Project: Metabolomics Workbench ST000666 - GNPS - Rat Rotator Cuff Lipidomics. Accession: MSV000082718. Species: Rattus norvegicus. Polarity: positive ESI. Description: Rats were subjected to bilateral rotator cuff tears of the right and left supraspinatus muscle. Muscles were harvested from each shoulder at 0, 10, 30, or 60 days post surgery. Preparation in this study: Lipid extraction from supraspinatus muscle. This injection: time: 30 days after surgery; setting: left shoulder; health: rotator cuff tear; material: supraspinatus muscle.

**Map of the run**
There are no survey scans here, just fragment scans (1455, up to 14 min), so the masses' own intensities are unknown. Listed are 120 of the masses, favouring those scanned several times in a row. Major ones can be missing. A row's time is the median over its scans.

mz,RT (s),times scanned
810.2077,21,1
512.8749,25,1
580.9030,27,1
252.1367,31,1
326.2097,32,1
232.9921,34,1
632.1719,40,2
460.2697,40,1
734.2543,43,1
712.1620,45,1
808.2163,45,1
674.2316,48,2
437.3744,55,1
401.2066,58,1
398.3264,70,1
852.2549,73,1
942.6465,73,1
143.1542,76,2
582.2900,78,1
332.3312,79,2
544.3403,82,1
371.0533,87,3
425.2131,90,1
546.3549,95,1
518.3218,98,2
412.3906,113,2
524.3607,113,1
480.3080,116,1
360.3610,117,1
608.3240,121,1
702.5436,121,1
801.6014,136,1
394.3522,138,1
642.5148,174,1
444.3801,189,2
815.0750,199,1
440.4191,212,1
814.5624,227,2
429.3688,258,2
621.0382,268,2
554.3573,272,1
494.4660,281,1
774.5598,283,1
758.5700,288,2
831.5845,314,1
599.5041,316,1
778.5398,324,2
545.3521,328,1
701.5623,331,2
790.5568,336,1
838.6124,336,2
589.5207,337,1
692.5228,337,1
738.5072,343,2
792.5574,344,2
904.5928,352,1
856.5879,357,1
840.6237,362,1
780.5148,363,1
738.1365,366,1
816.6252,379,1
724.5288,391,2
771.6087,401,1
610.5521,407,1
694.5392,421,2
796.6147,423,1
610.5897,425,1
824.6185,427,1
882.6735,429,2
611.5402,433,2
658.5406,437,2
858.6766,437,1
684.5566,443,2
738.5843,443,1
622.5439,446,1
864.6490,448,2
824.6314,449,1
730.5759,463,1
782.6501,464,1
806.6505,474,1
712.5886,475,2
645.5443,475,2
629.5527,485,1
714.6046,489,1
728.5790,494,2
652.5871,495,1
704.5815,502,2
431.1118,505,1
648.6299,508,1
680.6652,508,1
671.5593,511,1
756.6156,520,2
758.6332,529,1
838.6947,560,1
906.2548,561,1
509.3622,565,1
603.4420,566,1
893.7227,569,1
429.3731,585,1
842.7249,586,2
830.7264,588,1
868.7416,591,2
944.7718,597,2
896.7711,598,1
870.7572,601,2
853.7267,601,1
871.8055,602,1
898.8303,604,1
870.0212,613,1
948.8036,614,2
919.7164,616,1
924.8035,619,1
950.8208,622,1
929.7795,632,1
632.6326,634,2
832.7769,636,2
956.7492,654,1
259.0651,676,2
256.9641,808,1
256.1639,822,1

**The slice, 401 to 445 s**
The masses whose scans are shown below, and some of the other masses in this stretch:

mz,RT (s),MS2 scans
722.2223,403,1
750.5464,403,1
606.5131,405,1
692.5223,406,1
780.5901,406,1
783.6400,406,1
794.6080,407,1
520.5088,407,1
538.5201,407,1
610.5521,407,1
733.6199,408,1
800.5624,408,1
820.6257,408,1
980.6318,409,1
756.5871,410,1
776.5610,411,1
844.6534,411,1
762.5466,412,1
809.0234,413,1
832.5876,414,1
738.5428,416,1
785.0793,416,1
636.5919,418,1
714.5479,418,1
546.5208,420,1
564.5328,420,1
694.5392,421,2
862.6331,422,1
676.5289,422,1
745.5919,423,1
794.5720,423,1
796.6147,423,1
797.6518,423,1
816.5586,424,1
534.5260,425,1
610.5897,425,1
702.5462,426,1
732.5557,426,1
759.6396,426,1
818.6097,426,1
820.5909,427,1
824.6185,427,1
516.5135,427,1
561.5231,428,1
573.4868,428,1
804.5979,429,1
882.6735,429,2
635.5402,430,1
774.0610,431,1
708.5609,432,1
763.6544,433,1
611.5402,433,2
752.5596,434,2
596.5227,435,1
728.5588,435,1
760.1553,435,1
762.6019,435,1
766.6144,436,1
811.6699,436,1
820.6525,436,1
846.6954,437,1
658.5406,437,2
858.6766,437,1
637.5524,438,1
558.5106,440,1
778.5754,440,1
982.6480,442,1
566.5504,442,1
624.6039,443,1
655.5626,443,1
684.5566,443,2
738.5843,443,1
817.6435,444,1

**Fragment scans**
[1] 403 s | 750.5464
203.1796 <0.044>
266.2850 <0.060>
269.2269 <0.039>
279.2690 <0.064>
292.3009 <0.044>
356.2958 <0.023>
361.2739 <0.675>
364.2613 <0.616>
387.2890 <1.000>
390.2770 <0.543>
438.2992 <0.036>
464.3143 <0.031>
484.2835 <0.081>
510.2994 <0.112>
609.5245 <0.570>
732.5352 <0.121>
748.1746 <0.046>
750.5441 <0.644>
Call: C43H77NO7P+; most likely C43H76NO7P as [M+H]+. No structure assigned. Class: Glycerophospholipids.
Assigned peaks:
  203.1796: C15H23+
  266.2850: C18H36N+
  279.2690: C19H35O+
  292.3009: C20H38N+
  361.2739: C23H37O3+
  364.2613: C18H39NO4P+
  387.2890: C25H39O3+
  390.2770: C20H41NO4P+
  484.2835: C25H43NO6P+
  510.2994: C27H45NO6P+
  609.5245: C41H69O3+
  732.5352: C43H75NO6P+
  750.5441: C43H77NO7P+ (precursor)

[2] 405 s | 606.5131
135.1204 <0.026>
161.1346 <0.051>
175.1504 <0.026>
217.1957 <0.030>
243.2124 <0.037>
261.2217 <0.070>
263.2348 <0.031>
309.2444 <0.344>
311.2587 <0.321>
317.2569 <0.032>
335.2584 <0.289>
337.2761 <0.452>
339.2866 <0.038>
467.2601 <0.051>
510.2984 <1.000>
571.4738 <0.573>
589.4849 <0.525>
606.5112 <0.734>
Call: Lipid: DG 34:4 (C37H64O5, [M+NH4]+). Sum composition; the individual chains are not resolved.
Assigned peaks:
  261.2217: C18H29O+
  309.2444: C19H33O3+
  311.2587: C19H35O3+
  335.2584: C21H35O3+
  571.4738: C37H63O4+
  589.4849: C37H65O5+
  606.5112: C37H68NO5+ (precursor)

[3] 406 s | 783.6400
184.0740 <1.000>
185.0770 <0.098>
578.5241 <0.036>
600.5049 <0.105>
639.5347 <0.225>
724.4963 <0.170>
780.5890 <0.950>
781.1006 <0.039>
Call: sphingomyelin; SM 40:3;O2; C45H87N2O6P; [M+H]+.
Assigned peaks:
  184.0740: C5H15NO4P+

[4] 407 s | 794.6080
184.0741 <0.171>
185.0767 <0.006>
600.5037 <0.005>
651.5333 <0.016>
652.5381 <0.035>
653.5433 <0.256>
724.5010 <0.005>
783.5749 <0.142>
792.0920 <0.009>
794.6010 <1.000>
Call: [M+H]+ of PC O-38:5, C46H84NO7P (rule-based lipid annotation).
Assigned peaks:
  184.0741: C5H15NO4P+
  794.6010: C46H85NO7P+ (precursor)

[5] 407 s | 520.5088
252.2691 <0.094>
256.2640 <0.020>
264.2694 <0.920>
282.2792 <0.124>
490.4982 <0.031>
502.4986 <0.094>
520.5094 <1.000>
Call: Ion formula C34H66NO2+; adduct and structure open. Class: Sphingolipids.
Assigned peaks:
  252.2691: C17H34N+
  264.2694: C18H34N+
  282.2792: C18H36NO+
  502.4986: C34H64NO+
  520.5094: C34H66NO2+ (precursor)

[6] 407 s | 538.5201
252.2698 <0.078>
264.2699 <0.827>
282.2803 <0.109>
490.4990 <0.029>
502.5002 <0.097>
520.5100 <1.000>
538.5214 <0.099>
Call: [M+H]+ of Cer 18:1;O2/16:0, C34H67NO3 (rule-based lipid annotation).
Assigned peaks:
  252.2698: C17H34N+
  264.2699: C18H34N+
  282.2803: C18H36NO+
  502.5002: C34H64NO+
  520.5100: C34H66NO2+
  538.5214: C34H68NO3+ (precursor)

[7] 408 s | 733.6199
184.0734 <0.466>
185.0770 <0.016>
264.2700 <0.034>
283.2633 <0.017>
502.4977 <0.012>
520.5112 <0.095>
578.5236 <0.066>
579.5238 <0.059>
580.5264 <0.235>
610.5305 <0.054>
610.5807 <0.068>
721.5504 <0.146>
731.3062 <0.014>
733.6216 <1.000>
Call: Level 3: SM 36:0;O2 | C41H85N2O6P | [M+H]+.
Assigned peaks:
  184.0734: C5H15NO4P+
  264.2700: C18H34N+
  520.5112: C34H66NO2+
  579.5238: C32H72N2O4P+
  733.6216: C41H86N2O6P+ (precursor)

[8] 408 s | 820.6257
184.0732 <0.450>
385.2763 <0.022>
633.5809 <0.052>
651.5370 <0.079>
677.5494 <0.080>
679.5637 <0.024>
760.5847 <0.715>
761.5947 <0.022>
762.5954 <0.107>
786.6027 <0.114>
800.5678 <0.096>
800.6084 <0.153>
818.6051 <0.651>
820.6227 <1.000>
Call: ether phosphatidylcholine; PC O-40:6; C48H86NO7P; [M+H]+. Sum composition; the individual chains are not resolved.
Assigned peaks:
  184.0732: C5H15NO4P+
  633.5809: C41H77O4+
  651.5370: C43H71O4+
  762.5954: C46H83O6P+•
  820.6227: C48H87NO7P+ (precursor)

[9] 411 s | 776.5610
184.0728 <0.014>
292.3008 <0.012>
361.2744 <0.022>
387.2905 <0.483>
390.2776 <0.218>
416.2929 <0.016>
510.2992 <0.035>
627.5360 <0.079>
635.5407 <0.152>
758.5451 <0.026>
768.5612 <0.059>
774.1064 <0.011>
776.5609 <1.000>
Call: C45H79NO7P+; most likely C45H78NO7P as [M+H]+. No structure assigned. Class: Glycerophospholipids.
Assigned peaks:
  361.2744: C23H37O3+
  387.2905: C25H39O3+
  510.2992: C27H45NO6P+
  627.5360: C41H71O4+
  635.5407: C43H71O3+
  776.5609: C45H79NO7P+ (precursor)

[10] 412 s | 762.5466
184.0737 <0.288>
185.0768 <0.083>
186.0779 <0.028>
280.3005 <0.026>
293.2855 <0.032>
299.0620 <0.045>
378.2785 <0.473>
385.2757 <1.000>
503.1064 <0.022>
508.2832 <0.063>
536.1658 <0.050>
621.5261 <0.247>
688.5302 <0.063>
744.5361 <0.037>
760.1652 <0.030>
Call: Ion formula C44H77NO7P+; adduct and structure open. Class: Glycerophospholipids.
Assigned peaks:
  184.0737: C5H15NO4P+
  385.2757: C25H37O3+
  508.2832: C27H43NO6P+
  621.5261: C42H69O3+

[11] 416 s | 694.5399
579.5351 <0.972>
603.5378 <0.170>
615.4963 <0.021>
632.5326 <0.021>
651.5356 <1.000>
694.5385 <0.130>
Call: Tentatively the lipid PA 34:0 (C37H73O8P, [M+NH4]+).
Assigned peaks:
  651.5356: C36H76O7P+
  694.5385: C37H77NO8P+ (precursor)

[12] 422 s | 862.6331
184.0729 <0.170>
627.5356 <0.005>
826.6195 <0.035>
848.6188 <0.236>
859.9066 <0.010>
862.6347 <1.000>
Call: PC 42:6, C50H88NO8P, [M+H]+; phosphatidylcholine by its class-specific fragments.
Assigned peaks:
  184.0729: C5H15NO4P+
  848.6188: C49H87NO8P+
  862.6347: C50H89NO8P+ (precursor)

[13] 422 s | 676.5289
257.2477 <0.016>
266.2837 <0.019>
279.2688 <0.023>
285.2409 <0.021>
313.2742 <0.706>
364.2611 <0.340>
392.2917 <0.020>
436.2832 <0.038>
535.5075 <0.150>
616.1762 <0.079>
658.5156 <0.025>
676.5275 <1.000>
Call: C37H74NO7P, [M+H]+: PE O-32:1 or an isomer (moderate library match). (ether phosphatidylethanolamine).
Assigned peaks:
  257.2477: C16H33O2+
  266.2837: C18H36N+
  313.2742: C19H37O3+
  364.2611: C18H39NO4P+
  676.5275: C37H75NO7P+ (precursor)

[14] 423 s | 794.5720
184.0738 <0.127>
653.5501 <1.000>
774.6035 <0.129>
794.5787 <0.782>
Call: Level 4: C45H81NO8P+.
Assigned peaks:
  184.0738: C5H15NO4P+
  653.5501: C43H73O4+
  794.5787: C45H81NO8P+ (precursor)

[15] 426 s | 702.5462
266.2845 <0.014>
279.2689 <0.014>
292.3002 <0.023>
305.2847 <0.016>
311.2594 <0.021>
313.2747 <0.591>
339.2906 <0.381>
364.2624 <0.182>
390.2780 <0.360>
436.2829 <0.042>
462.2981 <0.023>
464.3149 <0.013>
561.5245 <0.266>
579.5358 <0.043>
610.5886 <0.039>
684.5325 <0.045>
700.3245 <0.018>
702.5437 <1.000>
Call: Ion formula C39H77NO7P+; adduct and structure open. Class: Glycerophospholipids.
Assigned peaks:
  313.2747: C19H37O3+
  339.2906: C21H39O3+
  390.2780: C20H41NO4P+
  436.2829: C21H43NO6P+
  561.5245: C37H69O3+
  579.5358: C37H71O4+
  684.5325: C39H75NO6P+
  702.5437: C39H77NO7P+ (precursor)

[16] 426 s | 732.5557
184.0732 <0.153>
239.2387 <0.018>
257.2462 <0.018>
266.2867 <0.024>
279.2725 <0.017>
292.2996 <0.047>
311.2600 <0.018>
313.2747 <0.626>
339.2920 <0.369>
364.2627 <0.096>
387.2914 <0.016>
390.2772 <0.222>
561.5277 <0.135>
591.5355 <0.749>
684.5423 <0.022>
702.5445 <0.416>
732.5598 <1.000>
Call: Level 4: C40H79NO8P+.
Assigned peaks:
  184.0732: C5H15NO4P+
  292.2996: C20H38N+
  313.2747: C19H37O3+
  339.2920: C24H37N+•
  390.2772: C20H41NO4P+
  561.5277: C37H69O3+
  591.5355: C38H71O4+
  702.5445: C39H77NO7P+
  732.5598: C40H79NO8P+ (precursor)

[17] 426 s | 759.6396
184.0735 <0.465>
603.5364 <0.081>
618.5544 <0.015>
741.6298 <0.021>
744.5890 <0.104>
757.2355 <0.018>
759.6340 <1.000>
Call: sphingomyelin; SM 38:1;O2; C43H87N2O6P; [M+H]+.
Assigned peaks:
  184.0735: C5H15NO4P+
  741.6298: C43H86N2O5P+
  759.6340: C43H88N2O6P+ (precursor)

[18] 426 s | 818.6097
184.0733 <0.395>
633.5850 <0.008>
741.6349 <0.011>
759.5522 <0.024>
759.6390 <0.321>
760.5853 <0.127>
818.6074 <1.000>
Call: [M+H]+ of PC O-40:7, C48H84NO7P (rule-based lipid annotation).
Assigned peaks:
  184.0733: C5H15NO4P+
  818.6074: C48H85NO7P+ (precursor)

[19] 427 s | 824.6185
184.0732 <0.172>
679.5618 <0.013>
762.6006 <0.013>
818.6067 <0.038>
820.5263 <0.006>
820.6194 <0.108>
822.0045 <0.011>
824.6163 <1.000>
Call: Ion formula C47H87NO8P+; adduct and structure open. Class: Glycerophospholipids.
Assigned peaks:
  184.0732: C5H15NO4P+
  824.6163: C47H87NO8P+ (precursor)

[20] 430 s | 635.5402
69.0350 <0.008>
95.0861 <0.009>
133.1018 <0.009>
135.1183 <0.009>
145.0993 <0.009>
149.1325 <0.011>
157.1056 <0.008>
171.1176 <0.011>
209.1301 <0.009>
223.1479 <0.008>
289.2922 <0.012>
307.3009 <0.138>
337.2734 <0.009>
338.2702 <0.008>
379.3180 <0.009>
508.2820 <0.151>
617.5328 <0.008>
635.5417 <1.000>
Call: Low-mass fragments fit 171.1176 C13H15+, 149.1325 C11H17+, 133.1018 C10H13+, 95.0861 C7H11+.

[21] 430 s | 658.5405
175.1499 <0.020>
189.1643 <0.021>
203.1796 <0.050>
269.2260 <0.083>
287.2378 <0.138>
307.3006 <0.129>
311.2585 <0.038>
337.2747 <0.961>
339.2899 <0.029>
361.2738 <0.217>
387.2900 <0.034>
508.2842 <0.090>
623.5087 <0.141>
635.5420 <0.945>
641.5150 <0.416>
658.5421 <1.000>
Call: diacylglycerol; DG 18:2_20:4; C41H68O5; [M+NH4]+. Double-bond positions are not determined.
Assigned peaks:
  203.1796: C15H23+
  269.2260: C20H29+
  287.2378: C20H31O+
  307.3006: C21H39O+
  337.2747: C21H37O3+
  361.2738: C23H37O3+
  641.5150: C41H69O5+
  658.5421: C41H72NO5+ (precursor)

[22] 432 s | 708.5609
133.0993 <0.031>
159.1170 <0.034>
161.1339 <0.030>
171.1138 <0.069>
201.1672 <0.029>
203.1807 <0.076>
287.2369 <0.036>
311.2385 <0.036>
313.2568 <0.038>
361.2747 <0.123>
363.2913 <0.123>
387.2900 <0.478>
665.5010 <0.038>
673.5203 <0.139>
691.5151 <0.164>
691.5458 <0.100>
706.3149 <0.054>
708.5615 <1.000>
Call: Precursor ion composition C45H74NO5+; no structure assigned.
Assigned peaks:
  159.1170: C12H15+
  203.1807: C15H23+
  287.2369: C20H31O+
  311.2385: C22H31O+
  361.2747: C23H37O3+
  363.2913: C23H39O3+
  387.2900: C25H39O3+
  673.5203: C45H69O4+
  708.5615: C45H74NO5+ (precursor)

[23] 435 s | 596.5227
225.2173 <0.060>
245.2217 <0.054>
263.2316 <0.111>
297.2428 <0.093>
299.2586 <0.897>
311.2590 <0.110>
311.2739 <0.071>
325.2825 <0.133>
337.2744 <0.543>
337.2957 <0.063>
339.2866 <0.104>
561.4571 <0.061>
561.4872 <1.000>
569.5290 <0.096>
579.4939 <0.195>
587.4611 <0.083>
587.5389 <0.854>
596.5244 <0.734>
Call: Fragments are those of a diacylglycerol. Mass fits DG 15:0_18:2, C36H66O5, as [M+NH4]+.
Assigned peaks:
  297.2428: C18H33O3+
  299.2586: C18H35O3+
  311.2590: C19H35O3+
  311.2739: C23H35+
  337.2744: C21H37O3+
  561.4872: C36H65O4+
  596.5244: C36H70NO5+ (precursor)

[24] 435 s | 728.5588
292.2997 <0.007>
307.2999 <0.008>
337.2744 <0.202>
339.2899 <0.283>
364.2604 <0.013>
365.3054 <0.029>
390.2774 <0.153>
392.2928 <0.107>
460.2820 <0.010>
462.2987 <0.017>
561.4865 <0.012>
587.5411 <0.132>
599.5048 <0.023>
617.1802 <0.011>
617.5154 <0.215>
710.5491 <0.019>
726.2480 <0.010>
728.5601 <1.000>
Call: Ion formula C41H79NO7P+; adduct and structure open. Class: Glycerophospholipids.
Assigned peaks:
  337.2744: C21H37O3+
  339.2899: C21H39O3+
  364.2604: C18H39NO4P+
  365.3054: C23H41O3+
  390.2774: C20H41NO4P+
  392.2928: C20H43NO4P+
  462.2987: C23H45NO6P+
  561.4865: C36H65O4+
  587.5411: C39H71O3+
  599.5048: C39H67O4+
  710.5491: C41H77NO6P+
  728.5601: C41H79NO7P+ (precursor)

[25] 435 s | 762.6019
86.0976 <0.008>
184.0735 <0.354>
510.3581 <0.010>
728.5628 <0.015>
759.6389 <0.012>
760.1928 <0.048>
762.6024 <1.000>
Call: phosphatidylcholine; PC 34:0; C42H84NO8P; [M+H]+.
Assigned peaks:
  184.0735: C5H15NO4P+
  728.5628: C41H79NO7P+
  762.6024: C42H85NO8P+ (precursor)

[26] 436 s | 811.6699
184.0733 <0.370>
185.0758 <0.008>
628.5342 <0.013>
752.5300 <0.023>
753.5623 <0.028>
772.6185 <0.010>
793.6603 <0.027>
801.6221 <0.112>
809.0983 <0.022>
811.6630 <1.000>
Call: sphingomyelin; SM 42:3;O2; C47H91N2O6P; [M+H]+.
Assigned peaks:
  184.0733: C5H15NO4P+
  793.6603: C47H90N2O5P+
  811.6630: C47H92N2O6P+ (precursor)

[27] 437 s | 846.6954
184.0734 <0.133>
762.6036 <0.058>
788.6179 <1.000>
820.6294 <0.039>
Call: C48H97NO8P+; most likely C48H96NO8P as [M+H]+. No structure assigned. Class: Glycerophospholipids.
Assigned peaks:
  184.0734: C5H15NO4P+
  762.6036: C42H85NO8P+
  788.6179: C44H87NO8P+

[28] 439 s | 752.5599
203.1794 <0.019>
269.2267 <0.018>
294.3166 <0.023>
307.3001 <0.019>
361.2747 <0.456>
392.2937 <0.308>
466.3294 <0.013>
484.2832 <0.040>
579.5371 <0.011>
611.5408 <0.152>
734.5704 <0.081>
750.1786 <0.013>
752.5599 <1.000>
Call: Lipid PE O-38:5 (C43H78NO7P, [M+H]+); chains and positions are not fixed.
Assigned peaks:
  203.1794: C15H23+
  294.3166: C20H40N+
  307.3001: C21H39O+
  361.2747: C23H37O3+
  484.2832: C25H43NO6P+
  611.5408: C41H71O3+
  752.5599: C43H79NO7P+ (precursor)

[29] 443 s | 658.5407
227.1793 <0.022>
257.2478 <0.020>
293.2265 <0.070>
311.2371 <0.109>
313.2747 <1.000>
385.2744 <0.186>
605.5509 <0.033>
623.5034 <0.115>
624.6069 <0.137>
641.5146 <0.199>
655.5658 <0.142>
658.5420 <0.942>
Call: Lipid: DG 16:0_22:6 (C41H68O5, [M+NH4]+).
Assigned peaks:
  293.2265: C22H29+
  311.2371: C22H31O+
  313.2747: C19H37O3+
  385.2744: C25H37O3+
  623.5034: C41H67O4+
  641.5146: C41H69O5+
  658.5420: C41H72NO5+ (precursor)

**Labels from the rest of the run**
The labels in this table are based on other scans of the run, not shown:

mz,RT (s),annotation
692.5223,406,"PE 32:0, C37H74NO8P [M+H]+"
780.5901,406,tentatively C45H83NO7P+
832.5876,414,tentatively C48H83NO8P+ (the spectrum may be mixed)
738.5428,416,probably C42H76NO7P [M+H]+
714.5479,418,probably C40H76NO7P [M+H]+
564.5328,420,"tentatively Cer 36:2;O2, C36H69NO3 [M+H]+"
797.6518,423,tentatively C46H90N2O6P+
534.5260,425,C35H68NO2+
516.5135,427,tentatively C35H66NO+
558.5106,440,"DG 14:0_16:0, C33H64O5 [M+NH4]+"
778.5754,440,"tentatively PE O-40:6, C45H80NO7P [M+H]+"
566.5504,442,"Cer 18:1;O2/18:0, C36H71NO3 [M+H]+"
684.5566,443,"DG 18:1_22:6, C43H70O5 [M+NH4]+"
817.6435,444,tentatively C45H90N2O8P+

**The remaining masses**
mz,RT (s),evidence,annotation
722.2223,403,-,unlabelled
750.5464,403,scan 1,probably C43H76NO7P [M+H]+
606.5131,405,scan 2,"DG 34:4, C37H64O5 [M+NH4]+"
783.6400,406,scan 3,"SM 40:3;O2, C45H87N2O6P [M+H]+"
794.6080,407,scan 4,"PC O-38:5, C46H84NO7P [M+H]+"
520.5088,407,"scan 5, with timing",probably [M+H-H2O]+ of the molecule that gives 538.5201 (Cer 18:1;O2/16:0)
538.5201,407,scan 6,"Cer 18:1;O2/16:0, C34H67NO3 [M+H]+"
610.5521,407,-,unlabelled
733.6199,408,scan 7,"SM 36:0;O2, C41H85N2O6P [M+H]+"
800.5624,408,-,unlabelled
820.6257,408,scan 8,"PC O-40:6, C48H86NO7P [M+H]+"
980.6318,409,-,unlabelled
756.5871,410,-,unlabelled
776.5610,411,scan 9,probably C45H78NO7P [M+H]+
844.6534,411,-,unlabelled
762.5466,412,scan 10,C44H77NO7P+
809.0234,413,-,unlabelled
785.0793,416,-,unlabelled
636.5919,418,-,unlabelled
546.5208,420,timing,probably [M+H-H2O]+ of the molecule that gives 564.5328 (tentatively Cer 36:2;O2)
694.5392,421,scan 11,"tentatively PA 34:0, C37H73O8P [M+NH4]+"
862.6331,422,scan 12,"PC 42:6, C50H88NO8P [M+H]+"
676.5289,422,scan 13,"tentatively PE O-32:1 or an isomer, C37H74NO7P [M+H]+"
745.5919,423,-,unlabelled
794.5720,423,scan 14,C45H81NO8P+
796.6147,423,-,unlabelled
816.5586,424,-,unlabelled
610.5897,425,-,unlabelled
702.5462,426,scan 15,C39H77NO7P+
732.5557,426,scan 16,C40H79NO8P+
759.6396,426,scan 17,"SM 38:1;O2, C43H87N2O6P [M+H]+"
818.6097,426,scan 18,"PC O-40:7, C48H84NO7P [M+H]+"
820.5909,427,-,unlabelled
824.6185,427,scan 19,C47H87NO8P+
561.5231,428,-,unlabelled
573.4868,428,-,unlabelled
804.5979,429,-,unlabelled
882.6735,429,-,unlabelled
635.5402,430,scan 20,unlabelled
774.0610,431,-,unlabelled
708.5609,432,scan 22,C45H74NO5+
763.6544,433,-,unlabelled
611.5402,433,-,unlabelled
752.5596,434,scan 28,"PE O-38:5, C43H78NO7P [M+H]+"
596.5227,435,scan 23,"DG 15:0_18:2, C36H66O5 [M+NH4]+"
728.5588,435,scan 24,C41H79NO7P+
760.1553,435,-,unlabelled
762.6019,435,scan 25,"PC 34:0, C42H84NO8P [M+H]+"
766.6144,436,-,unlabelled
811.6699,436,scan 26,"SM 42:3;O2, C47H91N2O6P [M+H]+"
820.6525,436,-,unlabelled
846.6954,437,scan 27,probably C48H96NO8P [M+H]+
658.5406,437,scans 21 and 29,"DG 18:2_20:4, C41H68O5 [M+NH4]+"
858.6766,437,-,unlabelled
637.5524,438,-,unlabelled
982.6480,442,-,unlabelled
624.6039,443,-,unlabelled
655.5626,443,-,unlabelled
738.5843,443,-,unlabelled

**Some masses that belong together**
- At 407 s, 2 masses probably come from one molecule, Cer 18:1;O2/16:0 (C34H67NO3): 538.5201 [M+H]+ and 520.5088 [M+H-H2O]+.
- At 420 s, 2 masses probably come from one molecule, tentatively Cer 36:2;O2 (C36H69NO3): 564.5328 [M+H]+ and 546.5208 [M+H-H2O]+.